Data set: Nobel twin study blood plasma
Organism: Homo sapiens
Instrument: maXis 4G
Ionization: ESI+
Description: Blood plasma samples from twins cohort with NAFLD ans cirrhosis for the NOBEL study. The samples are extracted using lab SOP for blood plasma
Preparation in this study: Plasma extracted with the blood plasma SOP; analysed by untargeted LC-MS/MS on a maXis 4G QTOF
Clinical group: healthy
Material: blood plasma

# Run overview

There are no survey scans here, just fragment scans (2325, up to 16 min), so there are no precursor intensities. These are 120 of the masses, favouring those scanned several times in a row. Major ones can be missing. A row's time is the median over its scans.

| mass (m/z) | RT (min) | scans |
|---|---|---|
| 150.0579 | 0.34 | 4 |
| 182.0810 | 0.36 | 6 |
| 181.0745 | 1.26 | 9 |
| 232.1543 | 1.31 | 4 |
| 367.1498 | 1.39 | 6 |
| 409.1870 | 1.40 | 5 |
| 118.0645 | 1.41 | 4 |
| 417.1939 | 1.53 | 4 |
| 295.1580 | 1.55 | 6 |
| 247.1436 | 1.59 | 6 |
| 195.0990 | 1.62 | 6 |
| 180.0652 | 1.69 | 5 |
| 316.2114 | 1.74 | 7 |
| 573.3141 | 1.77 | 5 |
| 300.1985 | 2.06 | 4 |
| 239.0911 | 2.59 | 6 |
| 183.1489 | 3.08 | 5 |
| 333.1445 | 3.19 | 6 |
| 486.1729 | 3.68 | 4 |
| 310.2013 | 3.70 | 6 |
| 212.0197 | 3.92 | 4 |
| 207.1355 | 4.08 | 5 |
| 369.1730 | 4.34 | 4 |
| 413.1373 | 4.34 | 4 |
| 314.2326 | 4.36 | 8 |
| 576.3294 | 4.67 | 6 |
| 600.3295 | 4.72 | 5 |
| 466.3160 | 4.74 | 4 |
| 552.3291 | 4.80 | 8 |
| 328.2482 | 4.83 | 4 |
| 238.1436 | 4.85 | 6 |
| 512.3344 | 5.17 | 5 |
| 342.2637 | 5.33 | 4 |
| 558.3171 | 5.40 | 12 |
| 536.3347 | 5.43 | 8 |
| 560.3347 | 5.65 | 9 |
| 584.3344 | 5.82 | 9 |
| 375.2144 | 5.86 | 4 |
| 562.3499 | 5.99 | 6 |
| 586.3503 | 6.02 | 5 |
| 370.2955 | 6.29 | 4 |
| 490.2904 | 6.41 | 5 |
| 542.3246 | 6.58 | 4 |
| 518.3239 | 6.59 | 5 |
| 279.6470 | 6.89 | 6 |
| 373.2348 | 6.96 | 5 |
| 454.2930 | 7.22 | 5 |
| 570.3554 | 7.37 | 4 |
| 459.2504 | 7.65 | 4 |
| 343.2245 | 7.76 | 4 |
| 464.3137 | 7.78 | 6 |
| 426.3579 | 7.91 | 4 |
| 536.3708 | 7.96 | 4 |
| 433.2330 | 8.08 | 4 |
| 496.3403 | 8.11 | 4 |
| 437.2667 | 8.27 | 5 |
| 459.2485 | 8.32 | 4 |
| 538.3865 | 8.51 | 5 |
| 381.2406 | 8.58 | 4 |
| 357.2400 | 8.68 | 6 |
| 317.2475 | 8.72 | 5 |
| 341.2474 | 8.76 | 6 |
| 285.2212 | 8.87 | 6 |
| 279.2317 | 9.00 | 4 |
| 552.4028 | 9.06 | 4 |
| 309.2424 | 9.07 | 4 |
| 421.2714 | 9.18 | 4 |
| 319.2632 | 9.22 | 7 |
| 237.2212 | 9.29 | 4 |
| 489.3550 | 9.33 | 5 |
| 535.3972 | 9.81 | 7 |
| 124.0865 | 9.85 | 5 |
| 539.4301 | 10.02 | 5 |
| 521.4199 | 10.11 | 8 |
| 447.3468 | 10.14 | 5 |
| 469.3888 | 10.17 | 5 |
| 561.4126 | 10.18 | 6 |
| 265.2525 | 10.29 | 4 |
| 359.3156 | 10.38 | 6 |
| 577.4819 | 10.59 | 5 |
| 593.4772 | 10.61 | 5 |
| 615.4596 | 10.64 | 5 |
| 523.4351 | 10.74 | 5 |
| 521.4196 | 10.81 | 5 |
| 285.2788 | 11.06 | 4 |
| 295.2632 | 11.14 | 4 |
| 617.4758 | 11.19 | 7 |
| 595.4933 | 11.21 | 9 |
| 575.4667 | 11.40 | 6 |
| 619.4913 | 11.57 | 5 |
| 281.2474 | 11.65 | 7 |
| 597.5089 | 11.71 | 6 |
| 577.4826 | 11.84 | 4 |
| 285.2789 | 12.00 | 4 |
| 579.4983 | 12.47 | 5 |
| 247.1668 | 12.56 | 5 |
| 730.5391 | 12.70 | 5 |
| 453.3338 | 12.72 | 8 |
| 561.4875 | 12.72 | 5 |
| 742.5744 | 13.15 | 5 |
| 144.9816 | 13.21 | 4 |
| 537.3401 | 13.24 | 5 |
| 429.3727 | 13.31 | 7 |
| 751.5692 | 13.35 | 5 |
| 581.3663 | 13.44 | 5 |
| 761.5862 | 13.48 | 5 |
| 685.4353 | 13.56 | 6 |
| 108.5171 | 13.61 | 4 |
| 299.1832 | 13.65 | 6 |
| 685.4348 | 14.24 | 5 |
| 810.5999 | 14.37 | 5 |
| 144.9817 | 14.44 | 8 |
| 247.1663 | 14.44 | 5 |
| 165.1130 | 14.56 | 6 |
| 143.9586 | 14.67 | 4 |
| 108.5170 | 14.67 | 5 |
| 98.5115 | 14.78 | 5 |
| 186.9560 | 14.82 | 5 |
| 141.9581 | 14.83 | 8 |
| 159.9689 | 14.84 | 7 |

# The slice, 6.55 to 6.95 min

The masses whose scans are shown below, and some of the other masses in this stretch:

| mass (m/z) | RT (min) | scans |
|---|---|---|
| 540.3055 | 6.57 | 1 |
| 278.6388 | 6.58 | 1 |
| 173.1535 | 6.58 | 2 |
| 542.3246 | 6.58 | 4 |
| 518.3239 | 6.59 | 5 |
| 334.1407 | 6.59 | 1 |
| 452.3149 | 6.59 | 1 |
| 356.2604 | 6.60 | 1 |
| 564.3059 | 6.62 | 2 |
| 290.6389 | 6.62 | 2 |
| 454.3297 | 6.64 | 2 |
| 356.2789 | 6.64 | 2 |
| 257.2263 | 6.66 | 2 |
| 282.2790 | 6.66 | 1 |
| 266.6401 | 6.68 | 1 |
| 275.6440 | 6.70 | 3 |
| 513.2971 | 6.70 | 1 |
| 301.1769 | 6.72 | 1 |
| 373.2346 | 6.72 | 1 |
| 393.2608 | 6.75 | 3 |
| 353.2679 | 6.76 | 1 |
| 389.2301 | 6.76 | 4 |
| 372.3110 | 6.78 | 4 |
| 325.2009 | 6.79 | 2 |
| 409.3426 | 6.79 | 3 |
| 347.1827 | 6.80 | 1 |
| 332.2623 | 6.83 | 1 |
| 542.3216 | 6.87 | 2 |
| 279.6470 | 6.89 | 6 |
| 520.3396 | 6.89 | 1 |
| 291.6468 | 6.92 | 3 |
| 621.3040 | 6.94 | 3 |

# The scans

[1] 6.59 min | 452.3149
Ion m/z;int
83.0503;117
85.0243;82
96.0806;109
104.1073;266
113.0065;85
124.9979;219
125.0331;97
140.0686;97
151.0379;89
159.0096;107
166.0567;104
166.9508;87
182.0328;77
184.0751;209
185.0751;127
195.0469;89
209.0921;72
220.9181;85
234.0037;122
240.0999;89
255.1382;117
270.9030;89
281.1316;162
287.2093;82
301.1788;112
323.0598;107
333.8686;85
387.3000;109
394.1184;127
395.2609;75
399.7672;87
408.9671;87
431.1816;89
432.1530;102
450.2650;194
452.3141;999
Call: Fragments with one fitting formula: 151.0379 C8H7O3+, 96.0806 C6H10N+.

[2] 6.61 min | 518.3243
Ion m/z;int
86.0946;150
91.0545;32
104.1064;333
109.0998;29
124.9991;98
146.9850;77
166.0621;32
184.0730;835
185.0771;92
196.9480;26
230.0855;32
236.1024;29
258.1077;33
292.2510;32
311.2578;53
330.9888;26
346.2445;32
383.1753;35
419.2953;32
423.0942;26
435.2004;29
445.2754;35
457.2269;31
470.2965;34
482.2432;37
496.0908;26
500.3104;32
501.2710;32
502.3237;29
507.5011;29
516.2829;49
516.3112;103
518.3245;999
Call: Ion C26H49NO7P+, likely [M+H]+ of C26H48NO7P; structure open.
Fragment ions: 104.1064 = C5H14NO+; 124.9991 = C2H6O4P+; 184.0730 = C5H15NO4P+; 311.2578 = C19H35O3+; 518.3245 = C26H49NO7P+ (precursor)

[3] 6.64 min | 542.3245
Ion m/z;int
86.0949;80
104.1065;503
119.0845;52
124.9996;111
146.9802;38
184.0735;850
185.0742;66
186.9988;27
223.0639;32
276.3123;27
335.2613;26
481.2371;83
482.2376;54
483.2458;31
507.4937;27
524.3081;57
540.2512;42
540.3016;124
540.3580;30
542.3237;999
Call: Tentatively the lipid LPC 20:5 (C28H48NO7P, [M+H]+). A better scan would help confirm this.
Fragment ions: 104.1065 = C5H14NO+; 119.0845 = C9H11+; 124.9996 = C2H6O4P+; 184.0735 = C5H15NO4P+; 542.3237 = C28H49NO7P+ (precursor)

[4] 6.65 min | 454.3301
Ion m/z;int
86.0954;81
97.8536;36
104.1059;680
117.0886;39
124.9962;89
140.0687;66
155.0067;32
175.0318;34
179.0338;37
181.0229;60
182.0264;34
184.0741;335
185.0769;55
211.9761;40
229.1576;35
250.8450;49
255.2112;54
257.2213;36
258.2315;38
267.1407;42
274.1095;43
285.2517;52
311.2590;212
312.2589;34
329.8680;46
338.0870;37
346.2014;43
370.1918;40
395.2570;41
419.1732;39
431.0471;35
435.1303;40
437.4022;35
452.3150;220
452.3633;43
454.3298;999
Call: Ion formula probably C22H49NO6P+. A better scan would help confirm this.

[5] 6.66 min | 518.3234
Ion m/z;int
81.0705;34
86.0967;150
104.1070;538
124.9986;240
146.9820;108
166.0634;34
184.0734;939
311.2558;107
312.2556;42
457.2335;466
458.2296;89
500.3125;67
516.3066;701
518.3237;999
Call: Ion C26H49NO7P+, likely [M+H]+ of C26H48NO7P; structure open. Likely class: Glycerophospholipids.
Fragment ions: 86.0967 = C5H12N+; 104.1070 = C5H14NO+; 124.9986 = C2H6O4P+; 184.0734 = C5H15NO4P+; 500.3125 = C26H47NO6P+ (loss of H2O); 518.3237 = C26H49NO7P+ (precursor)

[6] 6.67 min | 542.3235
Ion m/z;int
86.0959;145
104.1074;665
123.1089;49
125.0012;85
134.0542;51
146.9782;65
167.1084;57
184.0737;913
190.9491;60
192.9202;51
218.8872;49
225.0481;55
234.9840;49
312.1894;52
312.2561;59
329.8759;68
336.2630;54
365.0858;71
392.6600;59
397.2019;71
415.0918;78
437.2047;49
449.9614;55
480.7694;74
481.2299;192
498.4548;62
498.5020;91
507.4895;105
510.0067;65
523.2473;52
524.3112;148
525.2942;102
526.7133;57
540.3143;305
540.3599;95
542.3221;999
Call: Composition C28H49NO7P+; not identified further.

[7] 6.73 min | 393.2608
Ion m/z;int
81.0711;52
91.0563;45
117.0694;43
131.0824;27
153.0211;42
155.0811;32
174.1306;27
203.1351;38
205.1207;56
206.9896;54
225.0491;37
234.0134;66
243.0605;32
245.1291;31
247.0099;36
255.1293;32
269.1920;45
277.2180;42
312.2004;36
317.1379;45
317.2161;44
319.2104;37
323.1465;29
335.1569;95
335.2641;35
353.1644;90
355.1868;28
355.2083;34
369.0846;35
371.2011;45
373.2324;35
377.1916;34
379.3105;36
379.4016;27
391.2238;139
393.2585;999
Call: Ion formula probably C21H38NaO5+. This ion alone may not settle the call.

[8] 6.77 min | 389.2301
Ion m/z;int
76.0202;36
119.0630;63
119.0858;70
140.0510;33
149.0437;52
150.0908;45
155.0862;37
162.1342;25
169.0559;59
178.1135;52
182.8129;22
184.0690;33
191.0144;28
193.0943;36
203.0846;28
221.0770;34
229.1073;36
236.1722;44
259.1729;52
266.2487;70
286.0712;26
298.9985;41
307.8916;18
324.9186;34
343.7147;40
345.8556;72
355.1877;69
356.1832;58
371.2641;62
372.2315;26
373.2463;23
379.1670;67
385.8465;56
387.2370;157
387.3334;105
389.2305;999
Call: Ion formula probably C21H34NaO5+. A better scan would help confirm this.

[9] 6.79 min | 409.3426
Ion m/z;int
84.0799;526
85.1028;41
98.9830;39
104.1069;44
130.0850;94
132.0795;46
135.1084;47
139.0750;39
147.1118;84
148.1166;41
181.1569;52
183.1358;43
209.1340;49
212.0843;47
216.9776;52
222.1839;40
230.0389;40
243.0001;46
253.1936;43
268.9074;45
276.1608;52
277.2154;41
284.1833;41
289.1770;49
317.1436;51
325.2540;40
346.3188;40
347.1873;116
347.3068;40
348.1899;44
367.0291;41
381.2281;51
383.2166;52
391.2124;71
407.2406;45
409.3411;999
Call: Ion C24H45N2O3+, likely [M+H]+ of C24H44N2O3; structure open. Likely class: Carboxylic acids and derivatives.
Fragment ions: 84.0799 = C5H10N+; 104.1069 = C5H14NO+; 130.0850 = C6H12NO2+; 132.0795 = C9H10N+; 139.0750 = C8H11O2+; 147.1118 = C6H15N2O2+; 222.1839 = C14H24NO+ (loss of C10H21NO2); 277.2154 = C18H29O2+ (loss of C6H16N2O); 409.3411 = C24H45N2O3+ (precursor)

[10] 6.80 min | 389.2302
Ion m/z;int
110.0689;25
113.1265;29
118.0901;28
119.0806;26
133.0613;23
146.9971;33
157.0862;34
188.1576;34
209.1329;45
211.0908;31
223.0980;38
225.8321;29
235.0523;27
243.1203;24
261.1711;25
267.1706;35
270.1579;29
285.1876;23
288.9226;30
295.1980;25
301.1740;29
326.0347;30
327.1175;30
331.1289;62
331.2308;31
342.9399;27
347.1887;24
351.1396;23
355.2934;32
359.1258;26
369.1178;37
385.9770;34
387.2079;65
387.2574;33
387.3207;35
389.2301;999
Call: Ion formula probably C21H34NaO5+. A better scan would help confirm this.

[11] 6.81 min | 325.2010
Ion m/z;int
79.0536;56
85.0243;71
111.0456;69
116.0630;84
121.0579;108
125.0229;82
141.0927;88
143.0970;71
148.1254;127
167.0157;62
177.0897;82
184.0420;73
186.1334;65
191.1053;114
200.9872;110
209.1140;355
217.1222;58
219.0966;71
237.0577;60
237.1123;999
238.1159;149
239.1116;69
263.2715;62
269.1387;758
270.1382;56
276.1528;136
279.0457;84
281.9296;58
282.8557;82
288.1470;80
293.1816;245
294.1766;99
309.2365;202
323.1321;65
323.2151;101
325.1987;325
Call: Ion formula probably C18H29O5+. A better scan would help confirm this.

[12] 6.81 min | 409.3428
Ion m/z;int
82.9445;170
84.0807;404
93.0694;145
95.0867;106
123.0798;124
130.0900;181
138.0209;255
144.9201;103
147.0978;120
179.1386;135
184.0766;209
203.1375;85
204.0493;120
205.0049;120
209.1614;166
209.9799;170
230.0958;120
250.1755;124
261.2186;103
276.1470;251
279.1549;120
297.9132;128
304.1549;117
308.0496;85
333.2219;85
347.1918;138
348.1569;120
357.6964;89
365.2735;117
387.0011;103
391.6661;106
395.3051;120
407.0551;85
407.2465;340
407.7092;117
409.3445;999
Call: Fragments with one fitting formula: 123.0798 C8H11O+, 93.0694 C7H9+, 84.0807 C5H10N+. Often a marker: 84.0807 (lysine or pipecolate immonium); isomers are possible.

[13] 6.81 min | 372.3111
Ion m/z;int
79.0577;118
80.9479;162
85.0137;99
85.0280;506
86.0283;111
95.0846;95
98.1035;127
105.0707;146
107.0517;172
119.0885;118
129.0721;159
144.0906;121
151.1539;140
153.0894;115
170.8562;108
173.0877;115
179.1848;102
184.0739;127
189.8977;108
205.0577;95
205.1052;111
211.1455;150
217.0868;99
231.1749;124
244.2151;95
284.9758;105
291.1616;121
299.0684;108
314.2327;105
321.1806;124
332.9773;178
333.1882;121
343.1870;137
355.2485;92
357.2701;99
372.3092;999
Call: Ion formula probably C21H42NO4+. A better scan would help confirm this. Much of the strong signal is not assigned to this ion.

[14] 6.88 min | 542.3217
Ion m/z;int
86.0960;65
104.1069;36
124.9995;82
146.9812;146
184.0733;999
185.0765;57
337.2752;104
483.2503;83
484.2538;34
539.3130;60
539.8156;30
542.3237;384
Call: Ion formula probably C26H50NNaO7P+. Likely class: Glycerophospholipids.
Fragment ions: 86.0960 = C5H12N+; 146.9812 = C2H5NaO4P+; 337.2752 = C24H35N+•

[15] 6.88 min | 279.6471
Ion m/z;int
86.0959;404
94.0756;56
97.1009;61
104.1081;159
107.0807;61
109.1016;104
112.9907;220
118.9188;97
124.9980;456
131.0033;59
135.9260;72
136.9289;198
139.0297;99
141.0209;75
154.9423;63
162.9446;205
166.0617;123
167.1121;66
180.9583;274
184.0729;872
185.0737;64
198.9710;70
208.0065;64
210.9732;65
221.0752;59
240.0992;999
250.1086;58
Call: No confident match or formula.

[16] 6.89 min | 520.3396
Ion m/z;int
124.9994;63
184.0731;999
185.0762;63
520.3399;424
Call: Ion C26H51NO7P+, likely [M+H]+ of C26H50NO7P; structure open. Likely class: Glycerophospholipids.
Fragment ions: 124.9994 = C2H6O4P+; 184.0731 = C5H15NO4P+; 520.3399 = C26H51NO7P+ (precursor)

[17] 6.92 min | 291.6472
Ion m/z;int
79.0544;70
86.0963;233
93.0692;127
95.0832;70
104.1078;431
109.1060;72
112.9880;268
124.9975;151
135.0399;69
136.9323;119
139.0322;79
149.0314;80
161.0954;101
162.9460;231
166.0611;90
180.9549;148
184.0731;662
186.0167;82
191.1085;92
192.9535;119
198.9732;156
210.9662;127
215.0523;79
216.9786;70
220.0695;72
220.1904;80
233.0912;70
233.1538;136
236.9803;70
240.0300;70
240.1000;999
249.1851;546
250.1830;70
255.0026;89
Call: Fragments with one fitting formula: 86.0963 C5H12N+, 79.0544 C6H7+.

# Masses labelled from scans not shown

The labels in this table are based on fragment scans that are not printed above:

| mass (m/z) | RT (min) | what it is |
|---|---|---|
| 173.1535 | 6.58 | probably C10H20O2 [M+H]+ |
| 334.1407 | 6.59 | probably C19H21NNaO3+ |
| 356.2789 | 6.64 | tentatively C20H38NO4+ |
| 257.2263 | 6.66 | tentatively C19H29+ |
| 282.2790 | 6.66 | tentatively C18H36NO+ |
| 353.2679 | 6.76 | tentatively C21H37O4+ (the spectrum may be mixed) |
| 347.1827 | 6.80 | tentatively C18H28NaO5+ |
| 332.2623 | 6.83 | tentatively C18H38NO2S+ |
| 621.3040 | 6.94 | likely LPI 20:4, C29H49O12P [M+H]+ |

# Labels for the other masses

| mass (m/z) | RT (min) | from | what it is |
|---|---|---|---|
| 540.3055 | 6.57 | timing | probably [M+Na]+ of the molecule that gives 518.3239 (C26H48NO7P) |
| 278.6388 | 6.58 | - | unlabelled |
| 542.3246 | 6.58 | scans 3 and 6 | tentatively LPC 20:5, C28H48NO7P [M+H]+ |
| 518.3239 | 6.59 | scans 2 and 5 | probably C26H48NO7P [M+H]+ |
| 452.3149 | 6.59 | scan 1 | unlabelled |
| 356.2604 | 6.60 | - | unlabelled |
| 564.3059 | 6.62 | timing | probably [M+Na]+ of the molecule that gives 542.3246 (tentatively LPC 20:5) |
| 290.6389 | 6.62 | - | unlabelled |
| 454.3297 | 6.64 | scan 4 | tentatively C22H49NO6P+ |
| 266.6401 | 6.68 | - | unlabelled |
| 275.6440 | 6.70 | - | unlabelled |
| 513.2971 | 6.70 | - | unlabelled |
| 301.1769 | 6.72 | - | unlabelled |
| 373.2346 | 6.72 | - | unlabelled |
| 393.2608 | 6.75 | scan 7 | tentatively C21H38NaO5+ |
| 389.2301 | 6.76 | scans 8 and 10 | tentatively C21H34NaO5+ |
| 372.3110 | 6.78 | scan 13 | tentatively C21H42NO4+ (the spectrum may be mixed) |
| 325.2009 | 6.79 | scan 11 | tentatively C18H29O5+ |
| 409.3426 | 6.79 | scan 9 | probably C24H44N2O3 [M+H]+ |
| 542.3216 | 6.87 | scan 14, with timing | probably [M+Na]+ of the molecule that gives 520.3396 (C26H50NO7P) |
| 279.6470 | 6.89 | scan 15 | unlabelled |
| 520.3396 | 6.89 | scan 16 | probably C26H50NO7P [M+H]+ |
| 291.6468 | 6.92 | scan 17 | unlabelled |

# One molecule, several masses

- At 6.58 min, 2 masses probably come from one molecule, tentatively LPC 20:5 (C28H48NO7P): 542.3246 [M+H]+ and 564.3059 [M+Na]+.
- At 6.59 min, 2 masses probably come from one molecule, C26H48NO7P: 518.3239 [M+H]+ and 540.3055 [M+Na]+.
- At 6.89 min, 2 masses probably come from one molecule, C26H50NO7P: 520.3396 [M+H]+ and 542.3216 [M+Na]+.